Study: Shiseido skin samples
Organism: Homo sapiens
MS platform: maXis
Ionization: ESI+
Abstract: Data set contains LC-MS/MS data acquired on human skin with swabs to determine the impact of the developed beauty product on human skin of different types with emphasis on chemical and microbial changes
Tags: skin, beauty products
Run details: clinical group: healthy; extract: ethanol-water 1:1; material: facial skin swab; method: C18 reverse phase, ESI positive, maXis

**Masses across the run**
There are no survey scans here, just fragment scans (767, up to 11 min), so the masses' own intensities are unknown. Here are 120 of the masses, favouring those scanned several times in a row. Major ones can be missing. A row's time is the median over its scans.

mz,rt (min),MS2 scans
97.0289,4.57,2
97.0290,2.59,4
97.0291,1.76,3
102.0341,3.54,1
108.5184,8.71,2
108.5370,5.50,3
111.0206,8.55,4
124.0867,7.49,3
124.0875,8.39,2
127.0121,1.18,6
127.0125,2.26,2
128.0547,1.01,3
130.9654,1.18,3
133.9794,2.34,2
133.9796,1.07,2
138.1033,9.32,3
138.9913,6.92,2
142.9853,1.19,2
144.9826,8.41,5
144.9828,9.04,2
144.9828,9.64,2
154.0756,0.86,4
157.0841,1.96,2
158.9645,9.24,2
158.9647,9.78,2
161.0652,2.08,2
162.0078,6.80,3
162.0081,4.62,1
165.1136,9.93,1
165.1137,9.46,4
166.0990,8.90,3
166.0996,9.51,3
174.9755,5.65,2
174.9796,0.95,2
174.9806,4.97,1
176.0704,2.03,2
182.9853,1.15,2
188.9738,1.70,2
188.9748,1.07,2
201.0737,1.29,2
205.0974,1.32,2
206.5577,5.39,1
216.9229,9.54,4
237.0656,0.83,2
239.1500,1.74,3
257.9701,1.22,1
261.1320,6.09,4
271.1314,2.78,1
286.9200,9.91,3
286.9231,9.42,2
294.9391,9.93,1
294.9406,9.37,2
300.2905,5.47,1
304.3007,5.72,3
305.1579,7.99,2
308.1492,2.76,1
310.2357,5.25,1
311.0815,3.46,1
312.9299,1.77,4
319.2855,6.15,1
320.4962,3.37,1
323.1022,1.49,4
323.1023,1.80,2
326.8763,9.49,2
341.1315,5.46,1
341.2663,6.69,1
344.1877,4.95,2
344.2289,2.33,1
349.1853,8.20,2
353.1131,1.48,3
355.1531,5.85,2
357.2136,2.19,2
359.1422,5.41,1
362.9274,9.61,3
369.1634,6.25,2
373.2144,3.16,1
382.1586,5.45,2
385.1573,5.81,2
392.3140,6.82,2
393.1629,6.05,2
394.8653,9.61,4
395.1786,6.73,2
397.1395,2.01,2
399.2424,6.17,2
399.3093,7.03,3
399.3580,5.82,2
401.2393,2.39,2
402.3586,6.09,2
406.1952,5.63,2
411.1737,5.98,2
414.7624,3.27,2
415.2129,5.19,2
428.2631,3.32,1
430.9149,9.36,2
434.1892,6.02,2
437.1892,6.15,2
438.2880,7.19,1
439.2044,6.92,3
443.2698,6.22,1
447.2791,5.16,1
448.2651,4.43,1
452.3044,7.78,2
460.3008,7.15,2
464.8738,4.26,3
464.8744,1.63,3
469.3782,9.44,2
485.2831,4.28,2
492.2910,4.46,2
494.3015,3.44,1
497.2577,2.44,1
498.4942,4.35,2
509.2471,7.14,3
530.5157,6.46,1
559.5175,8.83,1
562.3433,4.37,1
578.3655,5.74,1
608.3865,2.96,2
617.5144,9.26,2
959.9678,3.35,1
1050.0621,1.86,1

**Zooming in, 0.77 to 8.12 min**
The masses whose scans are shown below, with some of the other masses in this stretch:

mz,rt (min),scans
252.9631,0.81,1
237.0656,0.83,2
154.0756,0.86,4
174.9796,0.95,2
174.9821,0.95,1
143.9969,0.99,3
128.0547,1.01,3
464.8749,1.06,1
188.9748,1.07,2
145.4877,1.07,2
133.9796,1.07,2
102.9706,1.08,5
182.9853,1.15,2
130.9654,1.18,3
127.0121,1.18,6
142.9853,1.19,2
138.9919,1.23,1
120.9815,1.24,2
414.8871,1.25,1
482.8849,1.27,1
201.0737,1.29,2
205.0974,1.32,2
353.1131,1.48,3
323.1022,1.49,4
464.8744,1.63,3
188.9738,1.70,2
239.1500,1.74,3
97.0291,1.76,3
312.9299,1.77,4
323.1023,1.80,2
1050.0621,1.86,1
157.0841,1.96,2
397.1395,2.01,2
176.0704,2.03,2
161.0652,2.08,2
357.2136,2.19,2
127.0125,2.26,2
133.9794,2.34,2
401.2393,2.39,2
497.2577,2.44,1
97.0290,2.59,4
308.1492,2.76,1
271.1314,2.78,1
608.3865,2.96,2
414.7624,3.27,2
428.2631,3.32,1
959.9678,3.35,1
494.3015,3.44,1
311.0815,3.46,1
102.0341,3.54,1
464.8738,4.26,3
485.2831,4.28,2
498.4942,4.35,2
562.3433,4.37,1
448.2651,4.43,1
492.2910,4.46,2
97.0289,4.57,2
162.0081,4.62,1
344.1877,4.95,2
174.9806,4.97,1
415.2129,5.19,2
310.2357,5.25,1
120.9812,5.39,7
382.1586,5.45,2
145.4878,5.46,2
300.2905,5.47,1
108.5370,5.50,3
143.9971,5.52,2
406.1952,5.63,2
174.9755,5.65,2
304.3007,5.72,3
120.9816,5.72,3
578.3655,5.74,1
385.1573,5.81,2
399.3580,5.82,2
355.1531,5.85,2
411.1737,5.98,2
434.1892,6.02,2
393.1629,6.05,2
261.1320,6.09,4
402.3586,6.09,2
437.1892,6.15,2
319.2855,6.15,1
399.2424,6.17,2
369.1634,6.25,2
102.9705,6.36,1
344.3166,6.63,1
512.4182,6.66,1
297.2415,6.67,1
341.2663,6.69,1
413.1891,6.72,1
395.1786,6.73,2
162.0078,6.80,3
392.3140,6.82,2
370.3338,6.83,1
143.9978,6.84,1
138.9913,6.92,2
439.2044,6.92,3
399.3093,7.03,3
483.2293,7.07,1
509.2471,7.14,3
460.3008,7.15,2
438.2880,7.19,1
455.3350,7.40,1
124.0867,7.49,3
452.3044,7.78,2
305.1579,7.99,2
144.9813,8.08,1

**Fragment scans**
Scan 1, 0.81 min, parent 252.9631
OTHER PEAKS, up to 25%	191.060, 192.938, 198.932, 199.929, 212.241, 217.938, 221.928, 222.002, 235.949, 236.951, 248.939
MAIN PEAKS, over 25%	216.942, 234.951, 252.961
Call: Likely inorganic or metal-containing ion. (p = 0.80)

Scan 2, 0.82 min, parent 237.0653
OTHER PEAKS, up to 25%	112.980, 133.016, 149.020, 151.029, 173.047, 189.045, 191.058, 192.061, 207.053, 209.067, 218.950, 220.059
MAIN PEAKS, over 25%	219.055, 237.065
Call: Likely metal adduct ion. (p = 0.87)

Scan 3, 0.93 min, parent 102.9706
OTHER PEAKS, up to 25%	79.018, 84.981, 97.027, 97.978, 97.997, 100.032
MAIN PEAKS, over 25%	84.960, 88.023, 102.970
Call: Likely inorganic or metal-containing ion. A better scan would help confirm this. (p = 0.73)

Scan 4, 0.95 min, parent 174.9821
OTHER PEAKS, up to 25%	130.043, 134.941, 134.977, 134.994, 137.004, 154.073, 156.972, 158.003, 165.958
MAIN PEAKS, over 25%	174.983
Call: Likely inorganic or metal-containing ion. A better scan would help confirm this. (p = 0.78)

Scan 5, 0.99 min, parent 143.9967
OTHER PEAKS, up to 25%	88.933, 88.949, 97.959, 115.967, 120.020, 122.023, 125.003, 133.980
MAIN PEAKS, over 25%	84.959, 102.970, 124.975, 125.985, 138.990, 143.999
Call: Likely inorganic or metal-containing ion. A better scan would help confirm this. (p = 0.78)

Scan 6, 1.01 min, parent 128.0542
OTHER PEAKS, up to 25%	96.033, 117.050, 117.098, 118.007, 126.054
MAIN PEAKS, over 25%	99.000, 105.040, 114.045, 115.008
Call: Tentative composition C6H10NS+. A better scan would help confirm this. Some main peaks are unassigned, so the spectrum may be mixed.

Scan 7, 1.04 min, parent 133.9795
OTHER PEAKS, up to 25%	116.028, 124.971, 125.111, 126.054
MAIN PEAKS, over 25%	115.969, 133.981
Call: Likely inorganic or metal-containing ion. A better scan would help confirm this. (p = 0.75)

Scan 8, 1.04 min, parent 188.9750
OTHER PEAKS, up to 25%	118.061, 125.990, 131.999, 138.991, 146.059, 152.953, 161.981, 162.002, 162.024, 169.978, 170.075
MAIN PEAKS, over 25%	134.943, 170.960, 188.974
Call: Likely inorganic or metal-containing ion. A better scan would help confirm this. (p = 0.78)

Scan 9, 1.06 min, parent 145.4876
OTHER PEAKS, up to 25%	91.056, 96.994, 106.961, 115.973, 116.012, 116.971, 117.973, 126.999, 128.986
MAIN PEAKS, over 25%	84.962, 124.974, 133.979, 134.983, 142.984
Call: Likely inorganic or metal-containing ion. (p = 0.80)

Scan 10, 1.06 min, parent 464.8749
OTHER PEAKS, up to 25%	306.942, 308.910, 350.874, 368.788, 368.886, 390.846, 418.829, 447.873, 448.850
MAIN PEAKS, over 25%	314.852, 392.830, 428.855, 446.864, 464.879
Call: Losses from the precursor: H2O to 446.864, 2 H2O to 428.855, C2H6O to 418.829.

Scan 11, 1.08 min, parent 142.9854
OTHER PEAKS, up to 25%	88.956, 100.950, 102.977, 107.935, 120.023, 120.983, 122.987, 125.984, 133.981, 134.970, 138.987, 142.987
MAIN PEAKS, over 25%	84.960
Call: Likely inorganic or metal-containing ion. (p = 0.80)

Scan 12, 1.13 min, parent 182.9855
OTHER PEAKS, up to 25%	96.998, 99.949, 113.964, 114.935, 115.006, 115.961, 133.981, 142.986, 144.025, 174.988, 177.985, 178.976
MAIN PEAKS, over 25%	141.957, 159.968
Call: Likely inorganic or metal-containing ion. A better scan would help confirm this. (p = 0.78)

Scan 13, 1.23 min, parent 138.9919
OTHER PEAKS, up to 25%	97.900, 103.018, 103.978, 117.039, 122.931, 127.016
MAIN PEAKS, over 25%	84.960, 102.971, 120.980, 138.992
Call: Probably not a sample metabolite as such: calcium adduct ion, CaCH7O5+. (p = 0.79)

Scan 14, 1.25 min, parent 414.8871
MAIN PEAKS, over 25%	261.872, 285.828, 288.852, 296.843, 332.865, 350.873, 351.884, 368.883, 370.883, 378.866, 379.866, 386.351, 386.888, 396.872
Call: Losses from the precursor: 2 H2O to 378.866, CH2O2 to 368.883, CH2O2 + H2O to 350.873.

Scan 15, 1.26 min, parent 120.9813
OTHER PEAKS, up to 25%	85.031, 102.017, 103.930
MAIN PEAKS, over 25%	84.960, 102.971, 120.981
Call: Losses from the precursor: H2O to 102.971, 2 H2O to 84.960.

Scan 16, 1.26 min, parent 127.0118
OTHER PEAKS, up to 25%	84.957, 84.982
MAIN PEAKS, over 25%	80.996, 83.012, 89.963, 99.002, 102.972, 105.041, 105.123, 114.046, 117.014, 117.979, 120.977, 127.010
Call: Likely inorganic or metal-containing ion. A better scan would help confirm this. (p = 0.71)

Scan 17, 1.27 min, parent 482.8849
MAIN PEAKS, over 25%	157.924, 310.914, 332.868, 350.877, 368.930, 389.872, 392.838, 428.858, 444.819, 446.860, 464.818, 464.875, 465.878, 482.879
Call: Losses from the precursor: H2O to 464.875, 2 H2O to 446.860.

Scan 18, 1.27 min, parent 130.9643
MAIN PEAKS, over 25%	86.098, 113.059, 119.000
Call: Likely inorganic or metal-containing ion. A better scan would help confirm this. (p = 0.76)

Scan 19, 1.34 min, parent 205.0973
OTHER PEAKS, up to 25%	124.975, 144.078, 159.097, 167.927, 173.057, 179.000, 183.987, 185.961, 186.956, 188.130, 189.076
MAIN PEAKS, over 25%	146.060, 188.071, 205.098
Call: [M+H]+ of C11H12N2O2, probably Tryptophan, NC(Cc1c[nH]c2ccccc12)C(=O)O. (p = 0.72). Class: Indoles and derivatives. A better scan would help confirm this.
Assigned peaks: 205.098 = C11H13N2O2+ precursor; 188.071 = C11H10NO2+ loss of NH3; 146.060 = C9H8NO+ loss of C2H5NO
Structure candidates for C11H12N2O2 [M+H]+, most likely first: 72% Tryptophan, NC(Cc1c[nH]c2ccccc12)C(=O)O; 28% not listed

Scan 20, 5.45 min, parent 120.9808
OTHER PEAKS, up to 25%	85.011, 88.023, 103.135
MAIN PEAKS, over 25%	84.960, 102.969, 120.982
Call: Likely inorganic or metal-containing ion. A better scan would help confirm this. (p = 0.76)

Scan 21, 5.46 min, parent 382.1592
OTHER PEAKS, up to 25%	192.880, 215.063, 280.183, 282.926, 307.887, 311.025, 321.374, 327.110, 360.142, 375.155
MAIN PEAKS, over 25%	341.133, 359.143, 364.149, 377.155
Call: Losses from the precursor: H2O to 364.149.

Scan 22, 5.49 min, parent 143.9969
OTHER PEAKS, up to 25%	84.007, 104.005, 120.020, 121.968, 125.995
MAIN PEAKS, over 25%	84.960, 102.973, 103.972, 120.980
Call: Likely inorganic or metal-containing ion. (p = 0.80)

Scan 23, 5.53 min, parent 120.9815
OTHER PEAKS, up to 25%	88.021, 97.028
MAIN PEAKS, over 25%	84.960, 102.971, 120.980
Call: Likely inorganic or metal-containing ion. A better scan would help confirm this. (p = 0.77)

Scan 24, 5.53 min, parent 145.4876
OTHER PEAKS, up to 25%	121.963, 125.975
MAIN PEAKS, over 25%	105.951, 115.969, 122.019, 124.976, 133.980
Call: Likely inorganic or metal-containing ion. A better scan would help confirm this. (p = 0.76)

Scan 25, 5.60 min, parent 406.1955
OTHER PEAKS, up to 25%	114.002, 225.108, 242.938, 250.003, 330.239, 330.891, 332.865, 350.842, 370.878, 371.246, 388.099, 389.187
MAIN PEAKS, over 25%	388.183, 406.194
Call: Losses from the precursor: H2O to 388.183. Ranked ion formulas (unconfirmed): C21H26F2N3O3+, score 0.19.

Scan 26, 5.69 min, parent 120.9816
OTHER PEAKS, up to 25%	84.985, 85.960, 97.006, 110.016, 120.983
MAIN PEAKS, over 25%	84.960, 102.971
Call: Likely inorganic or metal-containing ion. (p = 0.80)

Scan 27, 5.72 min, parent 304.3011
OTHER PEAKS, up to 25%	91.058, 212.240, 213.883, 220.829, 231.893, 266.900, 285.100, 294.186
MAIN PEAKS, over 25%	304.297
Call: Tentative composition C21H38N+.

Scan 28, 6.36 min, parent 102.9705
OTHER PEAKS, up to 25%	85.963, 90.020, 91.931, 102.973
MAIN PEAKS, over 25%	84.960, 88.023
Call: Likely inorganic or metal-containing ion. A better scan would help confirm this. (p = 0.78)

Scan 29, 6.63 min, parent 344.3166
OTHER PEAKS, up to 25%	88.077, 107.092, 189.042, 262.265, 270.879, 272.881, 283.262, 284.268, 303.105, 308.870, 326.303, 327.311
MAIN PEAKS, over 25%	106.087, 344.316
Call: Likely N,N-bis(2-hydroxyethyl)hexadecanamide, CCCCCCCCCCCCCCCC(=O)N(CCO)CCO or a close isomer (C20H41NO3, [M+H]+). (p = 0.76). Class: Fatty Acyls.
Assigned peaks: 344.316 = C20H42NO3+ precursor; 326.303 = C20H40NO2+ loss of H2O; 283.262 = C18H35O2+ loss of C2H7NO; 106.087 = C4H12NO2+; 88.077 = C4H10NO+

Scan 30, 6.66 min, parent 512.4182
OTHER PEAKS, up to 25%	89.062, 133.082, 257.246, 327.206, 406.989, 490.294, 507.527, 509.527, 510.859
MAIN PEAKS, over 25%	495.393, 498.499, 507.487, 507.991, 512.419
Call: Composition C26H58NO8+; not identified further. A better scan would help confirm this. Some main peaks are unassigned, so the spectrum may be mixed.

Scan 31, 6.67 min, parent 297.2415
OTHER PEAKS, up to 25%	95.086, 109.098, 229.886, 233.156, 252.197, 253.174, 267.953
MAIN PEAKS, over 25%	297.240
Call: Tentative composition C18H33O3+. A better scan would help confirm this.

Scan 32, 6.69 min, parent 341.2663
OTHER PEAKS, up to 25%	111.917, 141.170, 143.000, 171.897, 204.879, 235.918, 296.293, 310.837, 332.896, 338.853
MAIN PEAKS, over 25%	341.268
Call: Composition C18H38NaO4+; not identified further. Another ion of the same compound would help confirm this.

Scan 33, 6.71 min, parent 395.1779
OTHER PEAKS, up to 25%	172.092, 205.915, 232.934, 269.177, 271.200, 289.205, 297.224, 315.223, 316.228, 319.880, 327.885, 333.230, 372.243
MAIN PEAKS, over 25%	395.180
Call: Tentative composition C23H27N2O2S+. Another ion of the same compound would help confirm this.

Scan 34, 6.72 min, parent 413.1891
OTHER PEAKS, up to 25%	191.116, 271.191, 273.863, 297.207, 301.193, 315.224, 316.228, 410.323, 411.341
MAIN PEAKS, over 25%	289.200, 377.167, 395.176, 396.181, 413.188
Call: Tentative composition C23H29N2O3S+. A better scan would help confirm this.

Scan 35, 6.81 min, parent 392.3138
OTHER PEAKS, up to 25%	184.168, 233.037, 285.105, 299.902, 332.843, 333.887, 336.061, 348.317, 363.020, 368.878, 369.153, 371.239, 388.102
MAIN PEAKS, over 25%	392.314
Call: Composition C22H43NNaO3+; not identified further. Another ion of the same compound would help confirm this.

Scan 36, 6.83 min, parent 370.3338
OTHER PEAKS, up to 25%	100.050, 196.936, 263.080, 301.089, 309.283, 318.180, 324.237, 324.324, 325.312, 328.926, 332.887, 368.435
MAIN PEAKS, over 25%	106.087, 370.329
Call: Composition C22H44NO3+; not identified further. A better scan would help confirm this. (p = 0.92).
Assigned peaks: 370.329 = C22H44NO3+ precursor; 325.312 = C21H41O2+ loss of CH3NO; 324.324 = C21H42NO+ loss of CH2O2; 106.087 = C4H12NO2+

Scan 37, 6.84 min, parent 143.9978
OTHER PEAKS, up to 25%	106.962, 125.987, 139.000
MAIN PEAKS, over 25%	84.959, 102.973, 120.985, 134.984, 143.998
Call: Likely inorganic or metal-containing ion. (p = 0.80)

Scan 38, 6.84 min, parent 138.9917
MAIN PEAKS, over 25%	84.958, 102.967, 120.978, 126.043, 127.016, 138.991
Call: Likely inorganic or metal-containing ion. (p = 0.80)

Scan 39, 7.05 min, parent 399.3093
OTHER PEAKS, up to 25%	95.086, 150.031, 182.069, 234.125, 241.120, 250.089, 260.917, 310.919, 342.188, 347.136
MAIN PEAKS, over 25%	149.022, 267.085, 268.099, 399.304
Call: Tentative composition C21H44NaO5+. Another ion of the same compound would help confirm this.

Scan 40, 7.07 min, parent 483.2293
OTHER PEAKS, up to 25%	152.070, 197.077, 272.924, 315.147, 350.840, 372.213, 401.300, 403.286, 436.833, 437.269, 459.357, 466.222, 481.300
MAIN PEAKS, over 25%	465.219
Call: Losses from the precursor: H2O to 465.219. Ranked ion formulas (unconfirmed): C18H35N4O11+, score 0.10.

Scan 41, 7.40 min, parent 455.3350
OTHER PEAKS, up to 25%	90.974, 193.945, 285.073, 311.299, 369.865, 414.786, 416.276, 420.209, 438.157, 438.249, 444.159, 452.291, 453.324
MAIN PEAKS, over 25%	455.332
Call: Tentative composition C24H48NaO6+. Another ion of the same compound would help confirm this.

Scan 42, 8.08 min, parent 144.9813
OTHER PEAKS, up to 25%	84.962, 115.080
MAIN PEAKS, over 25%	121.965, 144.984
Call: Likely inorganic or metal-containing ion. A better scan would help confirm this. (p = 0.77)

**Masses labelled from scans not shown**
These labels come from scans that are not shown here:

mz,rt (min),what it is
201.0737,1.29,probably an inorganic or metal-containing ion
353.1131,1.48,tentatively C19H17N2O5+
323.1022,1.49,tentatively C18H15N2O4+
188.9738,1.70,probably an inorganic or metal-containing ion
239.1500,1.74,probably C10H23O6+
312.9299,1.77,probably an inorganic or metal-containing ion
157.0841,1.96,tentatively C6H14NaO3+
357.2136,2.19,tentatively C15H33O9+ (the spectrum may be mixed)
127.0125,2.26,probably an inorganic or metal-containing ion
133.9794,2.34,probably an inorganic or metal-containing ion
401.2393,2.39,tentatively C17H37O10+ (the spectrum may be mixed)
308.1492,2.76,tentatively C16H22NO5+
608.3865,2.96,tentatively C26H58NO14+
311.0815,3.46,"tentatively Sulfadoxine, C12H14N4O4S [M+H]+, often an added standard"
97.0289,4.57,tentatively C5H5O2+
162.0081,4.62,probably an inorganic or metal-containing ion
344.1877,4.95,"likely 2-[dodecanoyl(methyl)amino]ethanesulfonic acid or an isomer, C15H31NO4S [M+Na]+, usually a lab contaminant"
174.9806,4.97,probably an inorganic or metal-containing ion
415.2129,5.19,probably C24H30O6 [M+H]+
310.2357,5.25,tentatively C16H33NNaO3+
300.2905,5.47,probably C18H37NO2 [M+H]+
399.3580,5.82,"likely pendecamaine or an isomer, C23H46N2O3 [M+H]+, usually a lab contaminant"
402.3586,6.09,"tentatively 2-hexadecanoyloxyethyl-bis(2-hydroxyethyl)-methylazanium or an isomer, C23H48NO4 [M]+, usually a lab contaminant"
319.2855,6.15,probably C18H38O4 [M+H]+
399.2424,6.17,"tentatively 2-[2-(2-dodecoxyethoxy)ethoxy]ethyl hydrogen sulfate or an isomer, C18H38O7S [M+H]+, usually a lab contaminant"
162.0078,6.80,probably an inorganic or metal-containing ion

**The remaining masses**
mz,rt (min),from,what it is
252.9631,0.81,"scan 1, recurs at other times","probably an inorganic or metal-containing ion (perhaps background, or a peak's tail)"
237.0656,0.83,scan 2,probably a metal adduct ion
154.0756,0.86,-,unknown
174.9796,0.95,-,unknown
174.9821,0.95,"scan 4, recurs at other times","probably an inorganic or metal-containing ion (perhaps background, or a peak's tail)"
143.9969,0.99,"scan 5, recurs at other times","probably an inorganic or metal-containing ion (perhaps background, or a peak's tail)"
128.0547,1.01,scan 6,tentatively C6H10NS+ (the spectrum may be mixed)
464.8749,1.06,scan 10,unknown
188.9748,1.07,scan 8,probably an inorganic or metal-containing ion
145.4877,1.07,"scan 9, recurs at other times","probably an inorganic or metal-containing ion (perhaps background, or a peak's tail)"
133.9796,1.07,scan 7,probably an inorganic or metal-containing ion
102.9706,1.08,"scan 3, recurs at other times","probably an inorganic or metal-containing ion (perhaps background, or a peak's tail)"
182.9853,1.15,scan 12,probably an inorganic or metal-containing ion
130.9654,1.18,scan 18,probably an inorganic or metal-containing ion
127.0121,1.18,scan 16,probably an inorganic or metal-containing ion
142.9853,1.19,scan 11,probably an inorganic or metal-containing ion
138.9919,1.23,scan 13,probably a calcium adduct ion
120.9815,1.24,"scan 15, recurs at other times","unknown (perhaps background, or a peak's tail)"
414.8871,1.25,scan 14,unknown
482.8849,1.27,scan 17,unknown
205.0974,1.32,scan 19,"likely Tryptophan, C11H12N2O2 [M+H]+"
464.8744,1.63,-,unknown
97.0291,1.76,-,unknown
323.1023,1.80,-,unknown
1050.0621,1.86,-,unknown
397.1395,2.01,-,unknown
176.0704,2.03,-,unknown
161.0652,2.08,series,"likely a PEG-type polymer or detergent, in a series with steps of C2H4O"
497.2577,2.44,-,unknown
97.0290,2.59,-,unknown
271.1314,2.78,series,"likely a PEG-type polymer or detergent, in a series with steps of C2H4O"
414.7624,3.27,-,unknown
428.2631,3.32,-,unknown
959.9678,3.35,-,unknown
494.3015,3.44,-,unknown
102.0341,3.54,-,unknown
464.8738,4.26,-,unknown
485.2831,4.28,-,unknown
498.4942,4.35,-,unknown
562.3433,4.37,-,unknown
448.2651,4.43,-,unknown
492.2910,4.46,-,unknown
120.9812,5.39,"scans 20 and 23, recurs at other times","probably an inorganic or metal-containing ion (perhaps background, or a peak's tail)"
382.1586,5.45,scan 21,unknown
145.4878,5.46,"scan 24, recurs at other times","probably an inorganic or metal-containing ion (perhaps background, or a peak's tail)"
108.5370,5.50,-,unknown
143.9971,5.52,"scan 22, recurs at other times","probably an inorganic or metal-containing ion (perhaps background, or a peak's tail)"
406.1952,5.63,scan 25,unknown
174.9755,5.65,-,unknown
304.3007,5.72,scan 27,tentatively C21H38N+
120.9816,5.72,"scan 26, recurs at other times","probably an inorganic or metal-containing ion (perhaps background, or a peak's tail)"
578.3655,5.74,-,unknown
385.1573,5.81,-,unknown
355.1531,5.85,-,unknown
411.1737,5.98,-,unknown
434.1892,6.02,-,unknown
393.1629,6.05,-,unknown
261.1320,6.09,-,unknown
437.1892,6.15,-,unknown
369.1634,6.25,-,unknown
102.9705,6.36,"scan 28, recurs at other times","probably an inorganic or metal-containing ion (perhaps background, or a peak's tail)"
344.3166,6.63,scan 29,"likely N,N-bis(2-hydroxyethyl)hexadecanamide or an isomer, C20H41NO3 [M+H]+, usually a lab contaminant"
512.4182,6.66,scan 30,probably C26H58NO8+ (the spectrum may be mixed)
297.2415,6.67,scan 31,tentatively C18H33O3+
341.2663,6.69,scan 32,probably C18H38NaO4+
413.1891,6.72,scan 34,tentatively C23H29N2O3S+
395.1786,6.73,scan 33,tentatively C23H27N2O2S+
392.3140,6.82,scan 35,probably C22H43NNaO3+
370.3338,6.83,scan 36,probably C22H44NO3+
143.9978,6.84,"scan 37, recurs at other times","probably an inorganic or metal-containing ion (perhaps background, or a peak's tail)"
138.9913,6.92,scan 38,probably an inorganic or metal-containing ion
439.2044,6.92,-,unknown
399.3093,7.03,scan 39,tentatively C21H44NaO5+
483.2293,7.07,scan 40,unknown
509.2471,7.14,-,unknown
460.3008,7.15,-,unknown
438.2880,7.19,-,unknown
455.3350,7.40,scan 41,tentatively C24H48NaO6+
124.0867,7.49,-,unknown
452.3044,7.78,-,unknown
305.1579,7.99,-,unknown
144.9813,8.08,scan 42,probably an inorganic or metal-containing ion